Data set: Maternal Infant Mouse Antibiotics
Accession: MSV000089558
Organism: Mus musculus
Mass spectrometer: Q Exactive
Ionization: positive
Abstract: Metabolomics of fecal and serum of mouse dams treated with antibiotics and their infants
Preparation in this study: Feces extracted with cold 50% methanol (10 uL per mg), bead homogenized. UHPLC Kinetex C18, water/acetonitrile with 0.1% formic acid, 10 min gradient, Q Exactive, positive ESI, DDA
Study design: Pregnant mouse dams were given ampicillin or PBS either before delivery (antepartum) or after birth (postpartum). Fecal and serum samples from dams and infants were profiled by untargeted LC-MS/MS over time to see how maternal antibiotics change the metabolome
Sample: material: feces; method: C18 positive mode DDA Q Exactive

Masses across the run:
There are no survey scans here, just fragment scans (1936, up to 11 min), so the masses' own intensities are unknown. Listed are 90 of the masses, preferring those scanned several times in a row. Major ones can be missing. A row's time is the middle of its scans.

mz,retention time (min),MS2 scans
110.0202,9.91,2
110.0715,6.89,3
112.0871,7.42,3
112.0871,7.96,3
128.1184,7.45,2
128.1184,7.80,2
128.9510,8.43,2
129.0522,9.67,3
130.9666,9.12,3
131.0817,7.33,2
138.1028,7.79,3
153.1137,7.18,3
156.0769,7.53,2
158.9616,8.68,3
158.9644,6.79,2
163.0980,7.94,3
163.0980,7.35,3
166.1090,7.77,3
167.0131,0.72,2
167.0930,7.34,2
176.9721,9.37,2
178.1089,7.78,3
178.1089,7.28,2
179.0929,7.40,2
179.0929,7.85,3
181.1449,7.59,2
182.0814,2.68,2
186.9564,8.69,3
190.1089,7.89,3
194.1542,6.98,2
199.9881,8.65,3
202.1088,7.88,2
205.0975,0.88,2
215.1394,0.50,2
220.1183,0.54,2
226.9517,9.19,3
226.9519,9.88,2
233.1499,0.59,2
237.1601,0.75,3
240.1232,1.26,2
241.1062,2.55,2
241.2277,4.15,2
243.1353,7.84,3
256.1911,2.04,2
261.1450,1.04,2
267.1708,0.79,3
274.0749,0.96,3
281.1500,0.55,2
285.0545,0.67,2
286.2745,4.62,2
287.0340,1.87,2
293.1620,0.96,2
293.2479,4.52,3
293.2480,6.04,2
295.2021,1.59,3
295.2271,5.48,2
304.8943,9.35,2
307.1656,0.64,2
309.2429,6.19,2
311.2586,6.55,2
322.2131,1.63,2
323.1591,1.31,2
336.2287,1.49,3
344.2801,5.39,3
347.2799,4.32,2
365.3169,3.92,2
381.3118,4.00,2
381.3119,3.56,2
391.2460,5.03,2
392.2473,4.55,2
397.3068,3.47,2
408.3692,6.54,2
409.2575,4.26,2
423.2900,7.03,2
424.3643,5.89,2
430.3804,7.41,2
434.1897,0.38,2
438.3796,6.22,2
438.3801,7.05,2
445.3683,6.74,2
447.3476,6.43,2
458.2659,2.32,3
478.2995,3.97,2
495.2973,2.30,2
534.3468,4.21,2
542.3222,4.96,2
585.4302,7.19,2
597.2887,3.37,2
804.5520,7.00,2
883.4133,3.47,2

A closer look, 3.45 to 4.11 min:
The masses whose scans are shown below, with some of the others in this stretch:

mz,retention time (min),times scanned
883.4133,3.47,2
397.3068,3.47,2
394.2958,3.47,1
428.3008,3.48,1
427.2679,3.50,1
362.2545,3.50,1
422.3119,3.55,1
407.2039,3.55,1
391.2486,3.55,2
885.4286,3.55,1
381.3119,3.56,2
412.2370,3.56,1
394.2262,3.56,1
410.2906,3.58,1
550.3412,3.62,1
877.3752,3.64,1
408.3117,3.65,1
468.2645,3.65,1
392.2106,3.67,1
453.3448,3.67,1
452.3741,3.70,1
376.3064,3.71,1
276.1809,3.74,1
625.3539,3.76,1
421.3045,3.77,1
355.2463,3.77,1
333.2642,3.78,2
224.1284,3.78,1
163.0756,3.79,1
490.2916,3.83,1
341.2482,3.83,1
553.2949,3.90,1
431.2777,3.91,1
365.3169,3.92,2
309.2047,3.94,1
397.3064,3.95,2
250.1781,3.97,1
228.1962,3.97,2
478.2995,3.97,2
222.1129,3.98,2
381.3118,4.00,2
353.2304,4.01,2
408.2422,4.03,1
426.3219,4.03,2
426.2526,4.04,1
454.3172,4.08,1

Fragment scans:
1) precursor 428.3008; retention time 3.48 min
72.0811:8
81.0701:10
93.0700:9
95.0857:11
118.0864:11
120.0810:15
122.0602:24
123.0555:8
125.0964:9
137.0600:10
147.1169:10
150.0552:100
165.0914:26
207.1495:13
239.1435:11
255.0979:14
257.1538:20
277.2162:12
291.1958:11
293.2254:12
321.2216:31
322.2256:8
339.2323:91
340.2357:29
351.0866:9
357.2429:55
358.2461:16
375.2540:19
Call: Tentative composition C23H42NO6+.
Peak formulas, by exact mass:
  375.2540 C23H35O4+
  357.2429 C23H33O3+
  339.2323 C23H31O2+
  277.2162 C18H29O2+
  165.0914 C10H13O2+
  150.0552 C8H8NO2+
  147.1169 C11H15+
  137.0600 C8H9O2+
  125.0964 C8H13O+
  122.0602 C7H8NO+
  120.0810 C8H10N+
  118.0864 C5H12NO2+
  95.0857 C7H11+
  93.0700 C7H9+
  81.0701 C6H9+
  72.0811 C4H10N+

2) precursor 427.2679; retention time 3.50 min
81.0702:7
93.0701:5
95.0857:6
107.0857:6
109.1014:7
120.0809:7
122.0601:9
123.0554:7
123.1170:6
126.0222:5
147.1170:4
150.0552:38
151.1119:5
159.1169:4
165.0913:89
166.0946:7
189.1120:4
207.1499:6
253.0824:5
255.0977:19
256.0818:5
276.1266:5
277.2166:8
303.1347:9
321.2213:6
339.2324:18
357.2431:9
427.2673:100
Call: Low-mass fragments fit 165.0913 C10H13O2+, 151.1119 C10H15O+, 123.1170 C9H15+, 123.0554 C6H7N2O+, 122.0601 C7H8NO+, 120.0809 C8H10N+, 109.1014 C8H13+, 107.0857 C8H11+, 95.0857 C7H11+, 93.0701 C7H9+, 81.0702 C6H9+. No confident formula. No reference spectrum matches.

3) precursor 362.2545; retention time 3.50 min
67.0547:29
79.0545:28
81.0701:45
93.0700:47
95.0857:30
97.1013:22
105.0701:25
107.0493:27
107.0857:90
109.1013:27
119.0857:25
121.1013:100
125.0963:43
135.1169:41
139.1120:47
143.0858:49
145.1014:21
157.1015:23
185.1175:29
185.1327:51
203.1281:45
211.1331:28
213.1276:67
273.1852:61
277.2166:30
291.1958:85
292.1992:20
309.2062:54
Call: C18H36NO6+; most likely C18H32O6 as [M+NH4]+. No structure assigned.
Peak formulas, by exact mass:
  309.2062 C18H29O4+
  291.1958 C18H27O3+
  273.1852 C18H25O2+
  203.1281 C10H19O4+
  185.1327 C14H17+
  185.1175 C10H17O3+
  157.1015 C12H13+
  145.1014 C11H13+
  143.0858 C11H11+
  139.1120 C9H15O+
  135.1169 C10H15+
  125.0963 C8H13O+
  119.0857 C9H11+
  109.1013 C8H13+
  107.0857 C8H11+
  107.0493 C7H7O+
  105.0701 C8H9+
  97.1013 C7H13+
  95.0857 C7H11+
  93.0700 C7H9+
  81.0701 C6H9+
  79.0545 C6H7+
  67.0547 C5H7+
Possible structures for C18H32O6 [M+NH4]+ (probability):
  FA 18:2+4O, CCC(O)C1CC(O)C(C=CC(O)CCCCCCCC(=O)O)O1 5%
  delta10-13-PhytoF, CCC1OC(C(O)C=CC(O)CCCCCCCC(=O)O)CC1O 5%
  delta14-10-PhytoF, CCC(O)C=CC1OC(C(O)CCCCCCCC(=O)O)CC1O 3%
  none of these 87%

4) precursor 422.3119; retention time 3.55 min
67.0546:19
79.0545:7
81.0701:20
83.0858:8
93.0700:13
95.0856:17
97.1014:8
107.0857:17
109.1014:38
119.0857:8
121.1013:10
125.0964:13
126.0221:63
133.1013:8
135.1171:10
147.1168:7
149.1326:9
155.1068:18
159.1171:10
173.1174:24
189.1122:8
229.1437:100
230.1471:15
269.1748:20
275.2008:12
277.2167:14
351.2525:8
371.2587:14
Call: Likely the lipid MG 18:1;O3 (C21H40O7, [M+NH4]+).
Peak formulas, by exact mass:
  277.2167 C18H29O2+
  275.2008 C18H27O2+
  229.1437 C12H21O4+
  189.1122 C9H17O4+
  173.1174 C9H17O3+
  159.1171 C12H15+
  155.1068 C9H15O2+
  149.1326 C11H17+
  147.1168 C11H15+
  135.1171 C10H15+
  133.1013 C10H13+
  125.0964 C8H13O+
  119.0857 C9H11+
  109.1014 C8H13+
  107.0857 C8H11+
  97.1014 C7H13+
  95.0856 C7H11+
  93.0700 C7H9+
  83.0858 C6H11+
  81.0701 C6H9+
  79.0545 C6H7+
  67.0546 C5H7+

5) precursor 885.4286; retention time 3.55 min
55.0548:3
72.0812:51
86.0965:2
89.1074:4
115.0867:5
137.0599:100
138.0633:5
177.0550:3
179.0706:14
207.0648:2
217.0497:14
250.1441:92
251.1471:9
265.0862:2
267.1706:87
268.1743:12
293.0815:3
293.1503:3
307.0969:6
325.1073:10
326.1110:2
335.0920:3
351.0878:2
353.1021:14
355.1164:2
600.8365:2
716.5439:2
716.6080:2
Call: Low-mass fragments fit 137.0599 C8H9O2+, 115.0867 C5H11N2O+, 72.0812 C4H10N+. No confident formula. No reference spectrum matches.

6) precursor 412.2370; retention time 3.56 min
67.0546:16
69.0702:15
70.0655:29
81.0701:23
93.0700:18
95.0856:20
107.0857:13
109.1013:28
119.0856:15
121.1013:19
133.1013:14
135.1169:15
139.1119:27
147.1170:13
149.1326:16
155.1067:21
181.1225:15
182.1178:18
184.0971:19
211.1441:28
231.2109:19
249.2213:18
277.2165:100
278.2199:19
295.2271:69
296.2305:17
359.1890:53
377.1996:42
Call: Ion formula C18H38NO7S+; adduct and structure open.
Peak formulas, by exact mass:
  377.1996 C18H33O6S+
  359.1890 C18H31O5S+
  249.2213 C17H29O+
  231.2109 C17H27+
  184.0971 C9H14NO3+
  182.1178 C10H16NO2+
  181.1225 C11H17O2+
  155.1067 C9H15O2+
  149.1326 C11H17+
  147.1170 C11H15+
  139.1119 C9H15O+
  135.1169 C10H15+
  133.1013 C10H13+
  119.0856 C9H11+
  109.1013 C8H13+
  107.0857 C8H11+
  95.0856 C7H11+
  93.0700 C7H9+
  81.0701 C6H9+
  69.0702 C5H9+
  67.0546 C5H7+

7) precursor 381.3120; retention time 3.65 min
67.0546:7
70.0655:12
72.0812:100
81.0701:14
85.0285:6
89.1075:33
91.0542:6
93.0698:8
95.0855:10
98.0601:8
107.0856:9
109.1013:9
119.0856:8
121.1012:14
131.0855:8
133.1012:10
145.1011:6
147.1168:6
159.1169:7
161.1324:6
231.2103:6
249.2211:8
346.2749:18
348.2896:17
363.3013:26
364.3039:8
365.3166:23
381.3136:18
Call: Ion formula C22H41N2O3+; adduct and structure open.
Peak formulas, by exact mass:
  381.3136 precursor
  363.3013 C22H39N2O2+
  346.2749 C22H36NO2+
  249.2211 C17H29O+
  231.2103 C17H27+
  161.1324 C12H17+
  159.1169 C12H15+
  147.1168 C11H15+
  145.1011 C11H13+
  133.1012 C10H13+
  131.0855 C10H11+
  119.0856 C9H11+
  109.1013 C8H13+
  107.0856 C8H11+
  98.0601 C5H8NO+
  95.0855 C7H11+
  93.0698 C7H9+
  91.0542 C7H7+
  89.1075 C4H13N2+
  85.0285 C4H5O2+
  81.0701 C6H9+
  72.0812 C4H10N+
  70.0655 C4H8N+
  67.0546 C5H7+

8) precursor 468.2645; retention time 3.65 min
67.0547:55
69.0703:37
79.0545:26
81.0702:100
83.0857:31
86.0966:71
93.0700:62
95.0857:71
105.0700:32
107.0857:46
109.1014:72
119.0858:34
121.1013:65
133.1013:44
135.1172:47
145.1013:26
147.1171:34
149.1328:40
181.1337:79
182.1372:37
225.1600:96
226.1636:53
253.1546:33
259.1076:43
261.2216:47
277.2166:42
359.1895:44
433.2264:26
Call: Precursor loses H2O + NH3 to 433.2264. Low-mass fragments fit 149.1328 C11H17+, 147.1171 C11H15+, 145.1013 C11H13+, 135.1172 C10H15+, 133.1013 C10H13+, 119.0858 C9H11+, 109.1014 C8H13+, 107.0857 C8H11+, 105.0700 C8H9+, 95.0857 C7H11+, 93.0700 C7H9+, 86.0966 C5H12N+, 83.0857 C6H11+, 81.0702 C6H9+, 79.0545 C6H7+, 69.0703 C5H9+, 67.0547 C5H7+. No confident formula. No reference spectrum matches.

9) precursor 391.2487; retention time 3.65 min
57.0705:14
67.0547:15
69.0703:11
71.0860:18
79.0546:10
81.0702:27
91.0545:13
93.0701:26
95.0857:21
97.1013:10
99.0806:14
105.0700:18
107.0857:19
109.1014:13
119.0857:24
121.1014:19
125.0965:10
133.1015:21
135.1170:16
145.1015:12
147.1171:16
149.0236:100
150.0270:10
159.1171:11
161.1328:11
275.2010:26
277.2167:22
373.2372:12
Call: C23H35O5+; most likely C23H34O5 as [M+H]+. No structure assigned.
Peak formulas, by exact mass:
  373.2372 C23H33O4+
  277.2167 C18H29O2+
  275.2010 C18H27O2+
  161.1328 C12H17+
  159.1171 C12H15+
  149.0236 C8H5O3+
  147.1171 C11H15+
  145.1015 C11H13+
  135.1170 C10H15+
  133.1015 C10H13+
  125.0965 C8H13O+
  119.0857 C9H11+
  109.1014 C8H13+
  107.0857 C8H11+
  105.0700 C8H9+
  99.0806 C6H11O+
  97.1013 C7H13+
  95.0857 C7H11+
  93.0701 C7H9+
  91.0545 C7H7+
  81.0702 C6H9+
  79.0546 C6H7+
  71.0860 C5H11+
  69.0703 C5H9+
  67.0547 C5H7+
  57.0705 C4H9+
Possible structures for C23H34O5 [M+H]+ (probability):
  ALFADOLONE (aDOLONE) ACETATE, BP STANDARD, CC(=O)OCC(=O)C1CCC2C3CCC4CC(O)CCC4(C)C3C(=O)CC12C 16%
  none of these 84%

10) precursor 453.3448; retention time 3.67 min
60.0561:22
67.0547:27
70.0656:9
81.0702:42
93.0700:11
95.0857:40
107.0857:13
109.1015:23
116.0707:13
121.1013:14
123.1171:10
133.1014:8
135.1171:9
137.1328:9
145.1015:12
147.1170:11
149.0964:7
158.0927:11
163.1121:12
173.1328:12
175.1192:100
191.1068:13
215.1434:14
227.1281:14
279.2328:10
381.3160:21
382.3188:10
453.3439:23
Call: Low-mass fragments fit 173.1328 C13H17+, 163.1121 C11H15O+, 158.0927 C6H12N3O2+, 149.0964 C10H13O+, 147.1170 C11H15+, 145.1015 C11H13+, 137.1328 C10H17+, 135.1171 C10H15+, 133.1014 C10H13+, 123.1171 C9H15+, 116.0707 C5H10NO2+, 109.1015 C8H13+, 107.0857 C8H11+, 95.0857 C7H11+, 93.0700 C7H9+, 81.0702 C6H9+, 70.0656 C4H8N+, 67.0547 C5H7+. Tentative formulas, best first: C24H45N4O4+, score 0.09. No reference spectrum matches.

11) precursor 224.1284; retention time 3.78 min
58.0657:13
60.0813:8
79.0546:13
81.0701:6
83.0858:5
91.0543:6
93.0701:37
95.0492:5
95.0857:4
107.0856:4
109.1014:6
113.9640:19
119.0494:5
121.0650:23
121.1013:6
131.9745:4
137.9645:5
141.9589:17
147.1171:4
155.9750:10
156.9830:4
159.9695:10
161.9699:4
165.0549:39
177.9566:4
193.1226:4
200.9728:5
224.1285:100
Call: Ion formula C12H18NO3+; adduct and structure open.
Peak formulas, by exact mass:
  224.1285 precursor
  165.0549 C9H9O3+
  147.1171 C11H15+
  121.0650 C8H9O+
  119.0494 C8H7O+
  109.1014 C8H13+
  107.0856 C8H11+
  95.0857 C7H11+
  95.0492 C6H7O+
  93.0701 C7H9+
  91.0543 C7H7+
  83.0858 C6H11+
  81.0701 C6H9+
  79.0546 C6H7+
  60.0813 C3H10N+
  58.0657 C3H8N+

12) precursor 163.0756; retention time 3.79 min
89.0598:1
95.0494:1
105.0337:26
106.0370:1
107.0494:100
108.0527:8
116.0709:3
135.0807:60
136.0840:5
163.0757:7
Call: Ion formula C10H11O2+; adduct and structure open.
Peak formulas, by exact mass:
  163.0757 precursor
  135.0807 C9H11O+
  107.0494 C7H7O+
  105.0337 C7H5O+

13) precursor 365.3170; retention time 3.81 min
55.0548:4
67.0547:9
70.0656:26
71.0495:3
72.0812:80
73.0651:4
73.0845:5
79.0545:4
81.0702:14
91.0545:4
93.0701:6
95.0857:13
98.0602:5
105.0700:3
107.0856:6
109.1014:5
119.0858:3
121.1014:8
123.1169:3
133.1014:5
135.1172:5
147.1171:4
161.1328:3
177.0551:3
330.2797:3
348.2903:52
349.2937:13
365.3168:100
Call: Ion formula C22H41N2O2+; adduct and structure open.
Peak formulas, by exact mass:
  365.3168 precursor
  348.2903 C22H38NO2+
  161.1328 C12H17+
  147.1171 C11H15+
  135.1172 C10H15+
  133.1014 C10H13+
  109.1014 C8H13+
  107.0856 C8H11+
  105.0700 C8H9+
  98.0602 C5H8NO+
  95.0857 C7H11+
  93.0701 C7H9+
  91.0545 C7H7+
  81.0702 C6H9+
  79.0545 C6H7+
  73.0651 C4H9O+
  72.0812 C4H10N+
  70.0656 C4H8N+
  67.0547 C5H7+
  55.0548 C4H7+

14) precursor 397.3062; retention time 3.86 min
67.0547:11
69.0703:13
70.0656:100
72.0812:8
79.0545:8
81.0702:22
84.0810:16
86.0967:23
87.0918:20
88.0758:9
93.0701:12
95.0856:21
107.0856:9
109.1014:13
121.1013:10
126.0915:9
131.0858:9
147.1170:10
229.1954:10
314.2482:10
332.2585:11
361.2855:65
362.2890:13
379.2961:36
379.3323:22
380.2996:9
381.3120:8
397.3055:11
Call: C22H41N2O4+; most likely C22H40N2O4 as [M+H]+. No structure assigned.
Peak formulas, by exact mass:
  397.3055 precursor
  379.2961 C22H39N2O3+
  361.2855 C22H37N2O2+
  332.2585 C21H34NO2+
  314.2482 C21H32NO+
  147.1170 C11H15+
  131.0858 C10H11+
  126.0915 C7H12NO+
  109.1014 C8H13+
  107.0856 C8H11+
  95.0856 C7H11+
  93.0701 C7H9+
  88.0758 C4H10NO+
  87.0918 C4H11N2+
  86.0967 C5H12N+
  84.0810 C5H10N+
  81.0702 C6H9+
  79.0545 C6H7+
  72.0812 C4H10N+
  70.0656 C4H8N+
  69.0703 C5H9+
  67.0547 C5H7+

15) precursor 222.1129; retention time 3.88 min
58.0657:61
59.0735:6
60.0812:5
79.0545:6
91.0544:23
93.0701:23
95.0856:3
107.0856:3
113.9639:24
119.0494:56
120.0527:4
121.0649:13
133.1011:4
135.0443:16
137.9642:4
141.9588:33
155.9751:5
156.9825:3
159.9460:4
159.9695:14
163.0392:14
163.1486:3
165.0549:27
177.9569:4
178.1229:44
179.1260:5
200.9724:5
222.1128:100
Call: Ion formula C12H16NO3+; adduct and structure open.
Peak formulas, by exact mass:
  222.1128 precursor
  178.1229 C11H16NO+
  165.0549 C9H9O3+
  163.0392 C9H7O3+
  135.0443 C8H7O2+
  133.1011 C10H13+
  121.0649 C8H9O+
  119.0494 C8H7O+
  107.0856 C8H11+
  95.0856 C7H11+
  93.0701 C7H9+
  91.0544 C7H7+
  79.0545 C6H7+
  60.0812 C3H10N+
  58.0657 C3H8N+

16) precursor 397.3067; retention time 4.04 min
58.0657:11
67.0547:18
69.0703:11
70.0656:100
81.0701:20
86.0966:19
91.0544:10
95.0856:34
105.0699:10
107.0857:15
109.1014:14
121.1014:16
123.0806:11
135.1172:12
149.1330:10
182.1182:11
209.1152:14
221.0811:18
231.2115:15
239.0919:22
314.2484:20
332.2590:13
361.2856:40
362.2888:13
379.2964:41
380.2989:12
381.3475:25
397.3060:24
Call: C22H41N2O4+; most likely C22H40N2O4 as [M+H]+. No structure assigned.
Peak formulas, by exact mass:
  397.3060 precursor
  379.2964 C22H39N2O3+
  361.2856 C22H37N2O2+
  332.2590 C21H34NO2+
  314.2484 C21H32NO+
  231.2115 C17H27+
  182.1182 C10H16NO2+
  149.1330 C11H17+
  135.1172 C10H15+
  123.0806 C8H11O+
  109.1014 C8H13+
  107.0857 C8H11+
  105.0699 C8H9+
  95.0856 C7H11+
  91.0544 C7H7+
  86.0966 C5H12N+
  81.0701 C6H9+
  70.0656 C4H8N+
  69.0703 C5H9+
  67.0547 C5H7+
  58.0657 C3H8N+

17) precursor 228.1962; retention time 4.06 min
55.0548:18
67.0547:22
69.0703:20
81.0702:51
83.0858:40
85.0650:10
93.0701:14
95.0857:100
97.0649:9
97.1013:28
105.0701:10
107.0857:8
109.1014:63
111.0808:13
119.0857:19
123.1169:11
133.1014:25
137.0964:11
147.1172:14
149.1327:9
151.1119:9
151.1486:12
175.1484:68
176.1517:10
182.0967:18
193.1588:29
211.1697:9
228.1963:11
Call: Ion formula C13H26NO2+; adduct and structure open. Likely class: Fatty Acyls.
Peak formulas, by exact mass:
  228.1963 precursor
  211.1697 C13H23O2+
  193.1588 C13H21O+
  175.1484 C13H19+
  151.1486 C11H19+
  151.1119 C10H15O+
  149.1327 C11H17+
  147.1172 C11H15+
  133.1014 C10H13+
  123.1169 C9H15+
  119.0857 C9H11+
  111.0808 C7H11O+
  109.1014 C8H13+
  107.0857 C8H11+
  105.0701 C8H9+
  97.1013 C7H13+
  97.0649 C6H9O+
  95.0857 C7H11+
  93.0701 C7H9+
  85.0650 C5H9O+
  83.0858 C6H11+
  81.0702 C6H9+
  69.0703 C5H9+
  67.0547 C5H7+
  55.0548 C4H7+

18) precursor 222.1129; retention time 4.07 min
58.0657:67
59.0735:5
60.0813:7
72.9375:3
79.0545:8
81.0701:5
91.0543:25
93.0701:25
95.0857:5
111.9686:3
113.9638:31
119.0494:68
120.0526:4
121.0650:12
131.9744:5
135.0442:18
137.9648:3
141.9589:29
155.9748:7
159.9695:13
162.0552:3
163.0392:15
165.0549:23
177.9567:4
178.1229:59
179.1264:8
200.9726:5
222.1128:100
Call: Ion formula C12H16NO3+; adduct and structure open.
Peak formulas, by exact mass:
  222.1128 precursor
  178.1229 C11H16NO+
  165.0549 C9H9O3+
  163.0392 C9H7O3+
  162.0552 C9H8NO2+
  135.0442 C8H7O2+
  121.0650 C8H9O+
  119.0494 C8H7O+
  95.0857 C7H11+
  93.0701 C7H9+
  91.0543 C7H7+
  81.0701 C6H9+
  79.0545 C6H7+
  60.0813 C3H10N+
  58.0657 C3H8N+

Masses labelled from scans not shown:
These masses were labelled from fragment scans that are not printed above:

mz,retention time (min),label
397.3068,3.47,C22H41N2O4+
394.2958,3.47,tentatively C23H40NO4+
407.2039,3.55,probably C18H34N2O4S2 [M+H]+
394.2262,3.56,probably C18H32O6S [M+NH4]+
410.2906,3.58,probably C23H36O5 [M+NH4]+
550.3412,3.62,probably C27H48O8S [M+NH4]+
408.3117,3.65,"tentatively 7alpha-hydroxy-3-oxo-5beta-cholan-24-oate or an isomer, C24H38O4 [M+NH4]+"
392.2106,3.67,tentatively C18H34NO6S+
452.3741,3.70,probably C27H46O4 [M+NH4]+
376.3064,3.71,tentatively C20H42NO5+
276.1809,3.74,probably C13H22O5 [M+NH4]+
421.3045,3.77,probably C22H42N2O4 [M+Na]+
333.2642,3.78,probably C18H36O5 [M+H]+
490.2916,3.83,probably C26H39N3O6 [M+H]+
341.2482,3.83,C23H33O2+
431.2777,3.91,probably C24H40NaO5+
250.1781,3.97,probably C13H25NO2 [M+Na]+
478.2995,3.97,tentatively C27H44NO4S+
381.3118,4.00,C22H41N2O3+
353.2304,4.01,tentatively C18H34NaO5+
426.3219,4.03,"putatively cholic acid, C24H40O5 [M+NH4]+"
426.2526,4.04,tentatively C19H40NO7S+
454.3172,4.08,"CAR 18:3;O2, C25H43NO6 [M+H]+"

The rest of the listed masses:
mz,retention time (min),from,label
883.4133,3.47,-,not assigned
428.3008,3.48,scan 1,tentatively C23H42NO6+
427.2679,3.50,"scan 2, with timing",probably [M+Na]+ of the molecule that gives 422.3119 (likely MG 18:1;O3)
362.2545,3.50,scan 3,probably C18H32O6 [M+NH4]+
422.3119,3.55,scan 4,"likely MG 18:1;O3, C21H40O7 [M+NH4]+"
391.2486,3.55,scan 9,probably C23H34O5 [M+H]+
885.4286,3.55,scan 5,not assigned
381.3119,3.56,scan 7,C22H41N2O3+
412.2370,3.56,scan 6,C18H38NO7S+
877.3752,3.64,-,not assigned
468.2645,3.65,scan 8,not assigned
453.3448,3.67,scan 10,not assigned
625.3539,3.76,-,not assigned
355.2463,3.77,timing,probably [M+Na]+ of the molecule that gives 333.2642 (C18H36O5)
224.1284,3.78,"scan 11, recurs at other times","C12H18NO3+ (perhaps background, or a peak's tail)"
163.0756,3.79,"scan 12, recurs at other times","C10H11O2+ (perhaps background, or a peak's tail)"
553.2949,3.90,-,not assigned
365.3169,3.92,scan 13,C22H41N2O2+
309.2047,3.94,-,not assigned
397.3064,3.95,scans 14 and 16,probably C22H40N2O4 [M+H]+
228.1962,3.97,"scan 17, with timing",probably [M+H]+ of the molecule that gives 250.1781 (C13H25NO2)
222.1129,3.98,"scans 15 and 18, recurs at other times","C12H16NO3+ (perhaps background, or a peak's tail)"
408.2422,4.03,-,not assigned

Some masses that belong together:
- At 3.55 min, 2 masses probably come from one molecule, likely MG 18:1;O3 (C21H40O7): 422.3119 [M+NH4]+ and 427.2679 [M+Na]+.
- At 3.78 min, 2 masses probably come from one molecule, C18H36O5: 333.2642 [M+H]+ and 355.2463 [M+Na]+.
- At 3.97 min, 2 masses probably come from one molecule, C13H25NO2: 250.1781 [M+Na]+ and 228.1962 [M+H]+.